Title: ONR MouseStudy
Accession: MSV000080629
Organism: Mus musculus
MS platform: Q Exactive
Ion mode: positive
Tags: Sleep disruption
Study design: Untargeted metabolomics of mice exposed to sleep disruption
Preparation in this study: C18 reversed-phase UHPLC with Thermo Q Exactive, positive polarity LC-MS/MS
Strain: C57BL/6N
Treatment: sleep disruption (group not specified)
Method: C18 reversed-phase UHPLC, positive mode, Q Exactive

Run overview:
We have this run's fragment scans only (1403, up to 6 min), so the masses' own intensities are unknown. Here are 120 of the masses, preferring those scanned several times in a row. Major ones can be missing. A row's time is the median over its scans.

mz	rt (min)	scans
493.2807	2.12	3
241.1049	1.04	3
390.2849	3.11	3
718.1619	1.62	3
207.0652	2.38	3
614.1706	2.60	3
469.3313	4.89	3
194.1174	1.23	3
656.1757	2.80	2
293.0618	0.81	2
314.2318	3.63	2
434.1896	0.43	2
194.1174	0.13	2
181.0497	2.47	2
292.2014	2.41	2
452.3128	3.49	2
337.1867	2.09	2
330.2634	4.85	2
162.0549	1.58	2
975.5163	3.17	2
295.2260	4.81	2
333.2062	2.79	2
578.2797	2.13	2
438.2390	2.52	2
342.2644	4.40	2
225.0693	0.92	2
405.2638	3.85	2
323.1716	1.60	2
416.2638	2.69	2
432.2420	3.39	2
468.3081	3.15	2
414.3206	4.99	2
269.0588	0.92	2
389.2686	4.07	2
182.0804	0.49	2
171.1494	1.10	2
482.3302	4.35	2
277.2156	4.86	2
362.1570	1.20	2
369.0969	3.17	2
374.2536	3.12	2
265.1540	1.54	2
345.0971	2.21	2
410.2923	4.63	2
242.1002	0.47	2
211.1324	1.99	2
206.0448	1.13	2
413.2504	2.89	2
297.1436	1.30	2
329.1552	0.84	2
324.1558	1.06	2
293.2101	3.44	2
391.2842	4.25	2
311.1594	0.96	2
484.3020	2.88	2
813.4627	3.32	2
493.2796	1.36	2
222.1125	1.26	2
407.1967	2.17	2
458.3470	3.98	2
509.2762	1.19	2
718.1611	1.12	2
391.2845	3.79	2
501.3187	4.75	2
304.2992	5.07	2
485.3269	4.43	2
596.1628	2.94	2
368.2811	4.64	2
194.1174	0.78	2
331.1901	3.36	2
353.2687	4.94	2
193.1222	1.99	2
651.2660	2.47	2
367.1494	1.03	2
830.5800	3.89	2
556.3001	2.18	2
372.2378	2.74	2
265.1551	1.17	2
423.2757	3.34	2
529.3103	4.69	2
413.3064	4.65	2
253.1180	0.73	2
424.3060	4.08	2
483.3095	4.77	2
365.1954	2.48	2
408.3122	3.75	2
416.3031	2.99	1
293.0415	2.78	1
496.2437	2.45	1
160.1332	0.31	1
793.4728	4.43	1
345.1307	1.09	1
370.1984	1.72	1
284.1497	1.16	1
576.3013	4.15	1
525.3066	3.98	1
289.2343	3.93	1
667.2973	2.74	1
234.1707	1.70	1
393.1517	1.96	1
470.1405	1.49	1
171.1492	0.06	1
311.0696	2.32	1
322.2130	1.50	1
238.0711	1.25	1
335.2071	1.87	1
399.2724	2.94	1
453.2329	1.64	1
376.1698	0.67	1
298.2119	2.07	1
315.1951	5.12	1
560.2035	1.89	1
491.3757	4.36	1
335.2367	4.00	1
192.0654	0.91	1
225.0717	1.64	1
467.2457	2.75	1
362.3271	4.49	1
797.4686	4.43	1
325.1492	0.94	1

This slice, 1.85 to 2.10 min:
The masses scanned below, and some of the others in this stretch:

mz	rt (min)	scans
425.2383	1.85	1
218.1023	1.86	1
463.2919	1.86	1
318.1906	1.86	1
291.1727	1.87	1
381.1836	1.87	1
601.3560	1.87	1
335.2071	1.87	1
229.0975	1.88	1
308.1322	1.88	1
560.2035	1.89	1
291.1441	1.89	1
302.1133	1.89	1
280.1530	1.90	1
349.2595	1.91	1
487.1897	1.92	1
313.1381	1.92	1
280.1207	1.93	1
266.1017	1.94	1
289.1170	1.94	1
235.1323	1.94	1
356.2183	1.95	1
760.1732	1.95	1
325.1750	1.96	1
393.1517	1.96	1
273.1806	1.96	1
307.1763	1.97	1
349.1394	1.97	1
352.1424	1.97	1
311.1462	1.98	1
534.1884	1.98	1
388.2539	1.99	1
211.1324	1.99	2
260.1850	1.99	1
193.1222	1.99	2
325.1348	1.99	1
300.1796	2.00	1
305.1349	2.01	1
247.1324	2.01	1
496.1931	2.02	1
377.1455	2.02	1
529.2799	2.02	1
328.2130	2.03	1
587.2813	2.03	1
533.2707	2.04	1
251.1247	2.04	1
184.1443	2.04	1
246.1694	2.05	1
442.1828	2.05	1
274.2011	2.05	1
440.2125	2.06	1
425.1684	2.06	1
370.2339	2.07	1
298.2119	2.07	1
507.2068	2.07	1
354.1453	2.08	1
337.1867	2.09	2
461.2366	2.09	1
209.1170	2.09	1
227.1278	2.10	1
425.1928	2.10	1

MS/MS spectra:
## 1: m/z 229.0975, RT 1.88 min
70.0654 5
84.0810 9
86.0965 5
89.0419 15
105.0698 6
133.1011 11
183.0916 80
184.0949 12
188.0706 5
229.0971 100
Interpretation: Neutral losses: CH2O2 to 183.0916. Likely formula C13H12N2O2 ([M+H]+, ion C13H13N2O2+). This scan alone may not settle the call. Estimated probability 0.79.

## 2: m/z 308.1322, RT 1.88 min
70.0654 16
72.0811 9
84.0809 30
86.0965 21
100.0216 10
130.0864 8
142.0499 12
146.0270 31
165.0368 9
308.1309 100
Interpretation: By mass alone: 142.0499 C6H8NO3+, 86.0965 C5H12N+, 84.0809 C5H10N+, 72.0811 C4H10N+, 70.0654 C4H8N+. Often a marker: 86.0965 (leucine or isoleucine immonium), 84.0809 (lysine or pipecolate immonium), 70.0654 (proline immonium); isomers are possible. Formula candidates: C16H22NO3S+ 0.77. Top candidate: [M+H]+ of C16H21NO3S. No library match.

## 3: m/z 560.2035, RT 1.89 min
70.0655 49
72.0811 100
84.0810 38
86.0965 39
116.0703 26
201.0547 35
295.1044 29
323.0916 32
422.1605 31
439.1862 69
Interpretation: By mass alone: 116.0703 C5H10NO2+, 86.0965 C5H12N+, 84.0810 C5H10N+, 72.0811 C4H10N+, 70.0655 C4H8N+. Often a marker: 84.0810 (lysine or pipecolate immonium), 70.0655 (proline immonium); isomers are possible. No confident formula. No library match.

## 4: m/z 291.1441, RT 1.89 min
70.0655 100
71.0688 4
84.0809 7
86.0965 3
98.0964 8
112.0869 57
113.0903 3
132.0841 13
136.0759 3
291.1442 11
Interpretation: By mass alone: 98.0964 C6H12N+, 84.0809 C5H10N+, 70.0655 C4H8N+. Often a marker: 70.0655 (proline immonium); isomers are possible. Formula candidates: C14H19N4O3+ 0.42. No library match.

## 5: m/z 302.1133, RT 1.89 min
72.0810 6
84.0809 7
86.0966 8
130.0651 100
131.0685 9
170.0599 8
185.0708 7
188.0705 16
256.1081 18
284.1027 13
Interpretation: Assigned ions: 284.1027 C15H14N3O3+, 256.1081 C14H14N3O2+, 188.0705 C11H10NO2+, 130.0651 C9H8N+. Formula only (level 4): C15H15N3O4, [M+H]+.

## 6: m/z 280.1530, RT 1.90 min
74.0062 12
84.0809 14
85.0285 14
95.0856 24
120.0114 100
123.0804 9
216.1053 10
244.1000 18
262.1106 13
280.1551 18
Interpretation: Assigned product ions: 123.0804 C8H11O+, 95.0856 C7H11+, 85.0285 C4H5O2+, 84.0809 C5H10N+. Best ion formula, uncertain: C15H22NO4+. Much of the strong signal is not assigned to this ion.

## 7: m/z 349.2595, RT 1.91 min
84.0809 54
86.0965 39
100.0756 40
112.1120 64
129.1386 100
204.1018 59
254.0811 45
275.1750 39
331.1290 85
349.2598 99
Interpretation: By mass alone: 129.1386 C7H17N2+, 112.1120 C7H14N+, 86.0965 C5H12N+, 84.0809 C5H10N+. Often a marker: 86.0965 (leucine or isoleucine immonium), 84.0809 (lysine or pipecolate immonium); isomers are possible. No confident formula. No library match.

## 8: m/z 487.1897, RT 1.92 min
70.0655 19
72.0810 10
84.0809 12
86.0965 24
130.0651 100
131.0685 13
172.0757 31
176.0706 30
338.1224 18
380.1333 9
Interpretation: Likely formula C21H27NO11 ([M+NH4]+, ion C21H31N2O11+). Estimated probability 0.99.

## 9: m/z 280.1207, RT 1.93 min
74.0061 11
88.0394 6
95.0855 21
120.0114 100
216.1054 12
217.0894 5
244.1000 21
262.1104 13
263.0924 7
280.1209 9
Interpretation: Likely formula C11H21NO5S ([M+H]+, ion C11H22NO5S+). Estimated probability 0.99.
Chance of each structure for C11H21NO5S [M+H]+:
- CCCCCC(O)C(SCC(N)C(=O)O)C(=O)O (in silico), p=15%
- not listed, p=85%

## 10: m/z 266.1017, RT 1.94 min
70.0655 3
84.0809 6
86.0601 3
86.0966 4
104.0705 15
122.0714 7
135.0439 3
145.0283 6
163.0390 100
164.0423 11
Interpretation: Tentatively O=C(O)CCCNC(=O)C=Cc1ccc(O)c(O)c1 (C13H15NO5, [M+H]+). Estimated probability 0.52.
Chance of each structure for C13H15NO5 [M+H]+:
- O=C(O)CCCNC(=O)C=Cc1ccc(O)c(O)c1, p=52%
- not listed, p=48%

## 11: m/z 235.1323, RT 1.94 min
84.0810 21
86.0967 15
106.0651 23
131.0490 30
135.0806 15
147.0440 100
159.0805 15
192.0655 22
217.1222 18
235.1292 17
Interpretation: Neutral losses: H2O to 217.1222. By mass alone: 86.0967 C5H12N+, 84.0810 C5H10N+. Often a marker: 86.0967 (leucine or isoleucine immonium), 84.0810 (lysine or pipecolate immonium); isomers are possible. No confident formula. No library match.

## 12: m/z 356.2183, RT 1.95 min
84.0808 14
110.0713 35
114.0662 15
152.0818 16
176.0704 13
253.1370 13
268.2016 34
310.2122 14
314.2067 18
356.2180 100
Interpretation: Neutral losses: C2H2O to 314.2067, CH2O2 to 310.2122. Tentatively N(alpha)-acetyl-N(tele)-(1,4-dihydroxynonan-3-yl)-histidine, CCCCCC(O)C(CCO)n1cnc(CC(NC(C)=O)C(=O)O)c1 (C17H29N3O5, [M+H]+). Estimated probability 0.53.
Chance of each structure for C17H29N3O5 [M+H]+:
- N(alpha)-acetyl-N(tele)-(1,4-dihydroxynonan-3-yl)-histidine, CCCCCC(O)C(CCO)n1cnc(CC(NC(C)=O)C(=O)O)c1, p=53%
- not listed, p=47%

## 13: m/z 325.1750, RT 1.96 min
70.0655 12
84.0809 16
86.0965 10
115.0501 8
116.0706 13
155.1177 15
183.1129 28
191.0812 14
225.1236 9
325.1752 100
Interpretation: Best ion formula, uncertain: C16H25N2O5+. This scan alone may not settle the call. Estimated probability 0.78.

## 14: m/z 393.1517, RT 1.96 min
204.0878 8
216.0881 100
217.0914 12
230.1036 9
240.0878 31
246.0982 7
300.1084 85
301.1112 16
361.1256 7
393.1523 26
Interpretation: Tentatively COC(=O)NC(C(=O)OC)C(O)Cc1c(C)nc2n(C)c3nc[nH]c3c(=O)n12 (C16H20N6O6, [M+H]+). Estimated probability 0.67.
Chance of each structure for C16H20N6O6 [M+H]+:
- COC(=O)NC(C(=O)OC)C(O)Cc1c(C)nc2n(C)c3nc[nH]c3c(=O)n12, p=67%
- COC(=O)NC(CC(O)c1c(C)nc2n(C)c3nc[nH]c3c(=O)n12)C(=O)OC (in silico), p=3%
- not listed, p=30%

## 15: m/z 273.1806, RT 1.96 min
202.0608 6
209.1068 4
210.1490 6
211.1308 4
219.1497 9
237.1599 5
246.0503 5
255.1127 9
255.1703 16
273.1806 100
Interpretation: Neutral losses: H2O to 255.1703, 2 H2O to 237.1599, 3 H2O to 219.1497. Likely formula C13H24N2O4 ([M+H]+, ion C13H25N2O4+). Estimated probability 0.84.

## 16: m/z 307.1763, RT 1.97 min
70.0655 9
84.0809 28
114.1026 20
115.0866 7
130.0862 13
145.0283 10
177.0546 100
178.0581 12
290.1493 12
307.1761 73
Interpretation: Feruloyl agmatine, COc1cc(C=CC(=O)NCCCCNC(=N)N)ccc1O or a close isomer (C15H22N4O3, [M+H]+). Estimated probability 0.91.
Chance of each structure for C15H22N4O3 [M+H]+:
- Feruloyl agmatine, COc1cc(C=CC(=O)NCCCCNC(=N)N)ccc1O, p=44%
- not listed, p=56%

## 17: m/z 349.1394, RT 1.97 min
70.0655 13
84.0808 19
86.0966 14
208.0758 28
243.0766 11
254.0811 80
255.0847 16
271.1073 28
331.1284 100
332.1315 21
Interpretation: Neutral losses: H2O to 331.1284. Formula candidates: C17H21N2O6+ 0.90. Top candidate: [M+H]+ of C17H20N2O6. Under C17H21N2O6+: fragments: 331.1284 C17H19N2O5+, 254.0811 C15H12NO3+, 208.0758 C14H10NO+. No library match.

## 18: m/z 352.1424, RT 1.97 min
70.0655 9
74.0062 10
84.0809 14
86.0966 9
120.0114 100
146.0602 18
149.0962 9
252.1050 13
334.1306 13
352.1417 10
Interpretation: Likely calcium adduct ion: CaC17H25N2O2Na+. Estimated probability 0.51.

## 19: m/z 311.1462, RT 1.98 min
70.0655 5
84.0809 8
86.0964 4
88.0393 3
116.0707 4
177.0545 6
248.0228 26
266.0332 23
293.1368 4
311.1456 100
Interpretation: Neutral losses: H2O to 293.1368. By mass alone: 116.0707 C5H10NO2+, 88.0393 C3H6NO2+, 86.0964 C5H12N+, 84.0809 C5H10N+, 70.0655 C4H8N+. Often a marker: 86.0964 (leucine or isoleucine immonium), 84.0809 (lysine or pipecolate immonium), 70.0655 (proline immonium); isomers are possible. No confident formula. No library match.

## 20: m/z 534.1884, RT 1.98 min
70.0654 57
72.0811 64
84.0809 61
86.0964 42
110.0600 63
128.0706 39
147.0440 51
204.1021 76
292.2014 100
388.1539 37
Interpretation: By mass alone: 86.0964 C5H12N+, 84.0809 C5H10N+, 72.0811 C4H10N+, 70.0654 C4H8N+. Often a marker: 86.0964 (leucine or isoleucine immonium), 84.0809 (lysine or pipecolate immonium), 70.0654 (proline immonium); isomers are possible. No confident formula. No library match.

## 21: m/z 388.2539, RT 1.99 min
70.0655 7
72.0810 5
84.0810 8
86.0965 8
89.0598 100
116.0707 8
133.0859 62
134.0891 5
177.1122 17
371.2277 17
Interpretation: Neutral losses: NH3 to 371.2277. Likely Octaethylene glycol, OCCOCCOCCOCCOCCOCCOCCOCCO (C16H34O9, [M+NH4]+). Estimated probability 0.88.
Chance of each structure for C16H34O9 [M+NH4]+:
- Octaethylene glycol, OCCOCCOCCOCCOCCOCCOCCOCCO, p=88%
- not listed, p=12%

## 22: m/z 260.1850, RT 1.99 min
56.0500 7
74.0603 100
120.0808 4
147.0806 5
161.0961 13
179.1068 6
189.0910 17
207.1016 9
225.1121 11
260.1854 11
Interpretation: Composition C13H26NO4+; not identified further. Estimated probability 0.97.

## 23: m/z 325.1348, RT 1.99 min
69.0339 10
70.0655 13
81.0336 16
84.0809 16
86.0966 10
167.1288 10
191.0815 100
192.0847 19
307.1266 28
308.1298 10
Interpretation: By mass alone: 86.0966 C5H12N+, 84.0809 C5H10N+, 70.0655 C4H8N+, 69.0339 C4H5O+. Often a marker: 84.0809 (lysine or pipecolate immonium); isomers are possible. No confident formula. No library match.

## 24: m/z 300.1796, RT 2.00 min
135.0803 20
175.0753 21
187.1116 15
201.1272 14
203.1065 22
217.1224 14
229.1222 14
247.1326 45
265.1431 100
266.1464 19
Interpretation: Peaks explained: 265.1431 C15H21O4+, 247.1326 C15H19O3+, 203.1065 C13H15O2+. Likely formula C15H22O5 ([M+NH4]+, ion C15H26NO5+). Estimated probability 0.99.

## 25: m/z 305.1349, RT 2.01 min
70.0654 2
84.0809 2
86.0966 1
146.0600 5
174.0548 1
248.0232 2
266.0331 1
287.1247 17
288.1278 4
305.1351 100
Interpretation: Appears at about the same time as scan 24, and together they fit one molecule, C15H22O5, as [M+NH4]+ there and [M+Na]+ here. Going by this scan only: Neutral losses: H2O to 287.1247. By mass alone: 86.0966 C5H12N+, 84.0809 C5H10N+, 70.0654 C4H8N+. Formula candidates: C12H21N2O7+ 0.59. Top candidate: [M+H]+ of C12H20N2O7. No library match.

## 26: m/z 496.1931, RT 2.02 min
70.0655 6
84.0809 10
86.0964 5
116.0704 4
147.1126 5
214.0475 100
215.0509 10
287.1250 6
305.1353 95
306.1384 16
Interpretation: By mass alone: 147.1126 C6H15N2O2+, 84.0809 C5H10N+, 70.0655 C4H8N+. No confident formula. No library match.

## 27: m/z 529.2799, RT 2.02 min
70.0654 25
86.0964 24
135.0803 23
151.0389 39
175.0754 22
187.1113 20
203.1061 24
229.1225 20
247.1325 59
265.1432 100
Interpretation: Possibly a dimer of the ion at 265.1432. By mass alone: 86.0964 C5H12N+, 70.0654 C4H8N+. Often a marker: 86.0964 (leucine or isoleucine immonium), 70.0654 (proline immonium); isomers are possible. No confident formula. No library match.

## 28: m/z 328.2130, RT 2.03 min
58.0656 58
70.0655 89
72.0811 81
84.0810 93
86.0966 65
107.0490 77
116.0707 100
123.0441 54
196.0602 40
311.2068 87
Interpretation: By mass alone: 116.0707 C5H10NO2+, 86.0966 C5H12N+, 84.0810 C5H10N+, 72.0811 C4H10N+, 70.0655 C4H8N+. Often a marker: 86.0966 (leucine or isoleucine immonium), 84.0810 (lysine or pipecolate immonium), 70.0655 (proline immonium); isomers are possible. Formula candidates: C17H30NO5+ 0.14. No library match.

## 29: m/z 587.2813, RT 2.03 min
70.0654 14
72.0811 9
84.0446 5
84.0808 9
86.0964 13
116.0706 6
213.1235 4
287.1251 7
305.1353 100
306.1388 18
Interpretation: Elutes with scan 24, and together they fit one molecule, C15H22O5, as [M+NH4]+ there and [2M+Na]+ here. From this scan alone: By mass alone: 116.0706 C5H10NO2+, 86.0964 C5H12N+, 84.0808 C5H10N+, 72.0811 C4H10N+, 70.0654 C4H8N+. Formula candidates: C27H43N2O12+ 0.10. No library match.

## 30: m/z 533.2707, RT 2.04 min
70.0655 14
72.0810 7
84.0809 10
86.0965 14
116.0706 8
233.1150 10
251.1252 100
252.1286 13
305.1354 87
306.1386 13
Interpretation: By mass alone: 116.0706 C5H10NO2+, 86.0965 C5H12N+, 84.0809 C5H10N+, 72.0810 C4H10N+, 70.0655 C4H8N+. No confident formula. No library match.

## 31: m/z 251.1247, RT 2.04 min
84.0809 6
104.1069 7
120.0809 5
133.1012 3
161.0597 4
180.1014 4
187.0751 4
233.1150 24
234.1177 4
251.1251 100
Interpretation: Neutral losses: H2O to 233.1150. By mass alone: 104.1069 C5H14NO+, 84.0809 C5H10N+. Often a marker: 104.1069 (choline), 84.0809 (lysine or pipecolate immonium); isomers are possible. No confident formula. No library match.

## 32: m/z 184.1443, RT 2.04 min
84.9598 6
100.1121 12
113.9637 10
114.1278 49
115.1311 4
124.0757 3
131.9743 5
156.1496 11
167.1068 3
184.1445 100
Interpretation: Neutral losses: CO to 156.1496. Best ion formula, uncertain: C9H18N3O+. Estimated probability 0.53.
Chance of each structure for C9H17N3O [M+H]+:
- CCCCCC1C(=O)N=C(N)N1C (in silico), p=12%
- not listed, p=88%

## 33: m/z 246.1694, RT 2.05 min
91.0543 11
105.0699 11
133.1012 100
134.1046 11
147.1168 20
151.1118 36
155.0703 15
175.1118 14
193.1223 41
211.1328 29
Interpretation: Likely formula C12H20O4 ([M+NH4]+, ion C12H24NO4+). Estimated probability 0.99.
Chance of each structure for C12H20O4 [M+NH4]+:
- 11-hydroxy-9,10-dihydrojasmonic acid, CC(O)CCCC1C(=O)CCC1CC(=O)O, p=19%
- 12-hydroxy-9,10-dihydrojasmonic acid, O=C(O)CC1CCC(=O)C1CCCCCO, p=3%
- not listed, p=78%

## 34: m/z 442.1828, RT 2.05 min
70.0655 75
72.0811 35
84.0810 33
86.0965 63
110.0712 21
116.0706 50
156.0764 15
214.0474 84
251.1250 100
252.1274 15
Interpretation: By mass alone: 116.0706 C5H10NO2+, 86.0965 C5H12N+, 84.0810 C5H10N+, 72.0811 C4H10N+, 70.0655 C4H8N+. Often a marker: 86.0965 (leucine or isoleucine immonium), 84.0810 (lysine or pipecolate immonium), 70.0655 (proline immonium); isomers are possible. Formula candidates: C20H32N3O4S2+ 0.21. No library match.

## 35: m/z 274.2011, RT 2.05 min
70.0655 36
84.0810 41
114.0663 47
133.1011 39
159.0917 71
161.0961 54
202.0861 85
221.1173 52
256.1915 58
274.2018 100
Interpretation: Neutral losses: H2O to 256.1915. By mass alone: 159.0917 C10H11N2+, 84.0810 C5H10N+, 70.0655 C4H8N+. Often a marker: 159.0917 (tryptophan immonium), 84.0810 (lysine or pipecolate immonium), 70.0655 (proline immonium); isomers are possible. No confident formula. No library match.

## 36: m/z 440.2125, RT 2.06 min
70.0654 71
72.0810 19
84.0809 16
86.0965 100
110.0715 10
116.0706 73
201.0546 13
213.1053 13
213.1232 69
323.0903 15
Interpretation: Fragment formulas: 116.0706 C5H10NO2+, 86.0965 C5H12N+. Best ion formula, uncertain: C19H30N5O7+. Estimated probability 0.69.

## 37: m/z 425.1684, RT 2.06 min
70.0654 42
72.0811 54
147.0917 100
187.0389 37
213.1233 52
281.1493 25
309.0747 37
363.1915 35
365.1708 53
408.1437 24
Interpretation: Neutral losses: NH3 to 408.1437. Best ion formula, uncertain: C23H25N2O6+. This scan alone may not settle the call. Estimated probability 0.71.

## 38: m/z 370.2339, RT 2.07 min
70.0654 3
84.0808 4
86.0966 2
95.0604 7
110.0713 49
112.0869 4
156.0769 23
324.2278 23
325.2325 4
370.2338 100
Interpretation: Neutral losses: CH2O2 to 324.2278. Best ion formula, uncertain: C18H32N3O5+. Estimated probability 0.84. Class: Carboxylic acids and derivatives.

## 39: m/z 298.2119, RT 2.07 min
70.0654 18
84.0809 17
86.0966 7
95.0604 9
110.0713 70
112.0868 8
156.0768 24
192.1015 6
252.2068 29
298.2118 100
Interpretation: Assigned ions: 252.2068 C14H26N3O+, 156.0768 C6H10N3O2+, 110.0713 C5H8N3+, 95.0604 C5H7N2+, 84.0809 C5H10N+, 70.0654 C4H8N+. Composition C15H28N3O3+; not identified further. Estimated probability 0.99.

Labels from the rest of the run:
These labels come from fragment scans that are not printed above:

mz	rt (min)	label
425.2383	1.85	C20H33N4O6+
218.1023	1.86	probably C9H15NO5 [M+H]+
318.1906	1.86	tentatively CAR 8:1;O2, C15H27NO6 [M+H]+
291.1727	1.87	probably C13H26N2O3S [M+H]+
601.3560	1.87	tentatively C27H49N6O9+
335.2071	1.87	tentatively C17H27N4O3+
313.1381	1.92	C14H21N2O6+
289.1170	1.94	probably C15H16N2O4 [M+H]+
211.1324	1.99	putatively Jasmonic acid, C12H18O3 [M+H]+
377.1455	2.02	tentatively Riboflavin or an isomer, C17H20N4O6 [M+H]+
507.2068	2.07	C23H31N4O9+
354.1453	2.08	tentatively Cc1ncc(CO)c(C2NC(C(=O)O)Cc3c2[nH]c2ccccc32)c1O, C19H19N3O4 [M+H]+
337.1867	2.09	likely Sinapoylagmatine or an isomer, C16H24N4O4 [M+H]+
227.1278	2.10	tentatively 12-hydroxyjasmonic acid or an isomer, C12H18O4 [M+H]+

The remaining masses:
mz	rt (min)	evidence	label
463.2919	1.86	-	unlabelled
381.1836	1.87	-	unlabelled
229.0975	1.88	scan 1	probably C13H12N2O2 [M+H]+
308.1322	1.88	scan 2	unlabelled
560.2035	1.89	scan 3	unlabelled
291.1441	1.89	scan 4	unlabelled
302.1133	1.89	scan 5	probably C15H15N3O4 [M+H]+
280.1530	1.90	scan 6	tentatively C15H22NO4+ (the spectrum may be mixed)
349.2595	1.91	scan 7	unlabelled
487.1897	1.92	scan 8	probably C21H27NO11 [M+NH4]+
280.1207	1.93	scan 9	probably C11H21NO5S [M+H]+
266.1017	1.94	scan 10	tentatively O=C(O)CCCNC(=O)C=Cc1ccc(O)c(O)c1, C13H15NO5 [M+H]+
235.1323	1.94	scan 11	unlabelled
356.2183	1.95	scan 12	tentatively N(alpha)-acetyl-N(tele)-(1,4-dihydroxynonan-3-yl)-histidine, C17H29N3O5 [M+H]+
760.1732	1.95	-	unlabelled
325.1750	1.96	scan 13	tentatively C16H25N2O5+
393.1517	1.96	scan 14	tentatively COC(=O)NC(C(=O)OC)C(O)Cc1c(C)nc2n(C)c3nc[nH]c3c(=O)n12, C16H20N6O6 [M+H]+
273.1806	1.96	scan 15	probably C13H24N2O4 [M+H]+
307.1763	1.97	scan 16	Feruloyl agmatine or an isomer, C15H22N4O3 [M+H]+
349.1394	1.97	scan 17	unlabelled
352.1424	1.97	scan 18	probably a calcium adduct ion
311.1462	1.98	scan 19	unlabelled
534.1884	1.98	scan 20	unlabelled
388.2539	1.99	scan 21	likely Octaethylene glycol, C16H34O9 [M+NH4]+, usually a lab contaminant
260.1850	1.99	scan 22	C13H26NO4+
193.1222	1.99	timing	probably [M+H-H2O]+ of the molecule that gives 211.1324 (putatively Jasmonic acid)
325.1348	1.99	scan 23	unlabelled
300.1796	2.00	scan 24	probably C15H22O5 [M+NH4]+
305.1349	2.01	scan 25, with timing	probably [M+Na]+ of the molecule that gives 300.1796 (C15H22O5)
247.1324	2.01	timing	probably [M+H-2H2O]+ of the molecule that gives 300.1796 (C15H22O5)
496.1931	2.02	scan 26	unlabelled
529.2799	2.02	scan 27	unlabelled
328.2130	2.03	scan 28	unlabelled
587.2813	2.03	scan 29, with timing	probably [2M+Na]+ of the molecule that gives 300.1796 (C15H22O5)
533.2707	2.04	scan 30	unlabelled
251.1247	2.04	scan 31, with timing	probably [M+Na]+ of the molecule that gives 246.1694 (C12H20O4)
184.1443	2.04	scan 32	tentatively C9H18N3O+
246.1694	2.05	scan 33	probably C12H20O4 [M+NH4]+
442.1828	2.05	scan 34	unlabelled
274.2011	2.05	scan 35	unlabelled
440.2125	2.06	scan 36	tentatively C19H30N5O7+
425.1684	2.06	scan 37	tentatively C23H25N2O6+
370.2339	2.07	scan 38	tentatively C18H32N3O5+
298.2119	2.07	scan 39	C15H28N3O3+
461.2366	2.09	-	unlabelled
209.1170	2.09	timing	probably [M+H-H2O]+ of the molecule that gives 227.1278 (tentatively 12-hydroxyjasmonic acid or an isomer)
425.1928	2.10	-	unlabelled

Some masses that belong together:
- At 1.99 min, 2 masses probably come from one molecule, putatively Jasmonic acid (C12H18O3): 211.1324 [M+H]+ and 193.1222 [M+H-H2O]+.
- At 2.00 min, 4 masses probably come from one molecule, C15H22O5: 300.1796 [M+NH4]+, 305.1349 [M+Na]+, 247.1324 [M+H-2H2O]+ and 587.2813 [2M+Na]+.
- At 2.05 min, 2 masses probably come from one molecule, C12H20O4: 246.1694 [M+NH4]+ and 251.1247 [M+Na]+.
- At 2.10 min, 2 masses probably come from one molecule, tentatively 12-hydroxyjasmonic acid or an isomer (C12H18O4): 227.1278 [M+H]+ and 209.1170 [M+H-H2O]+.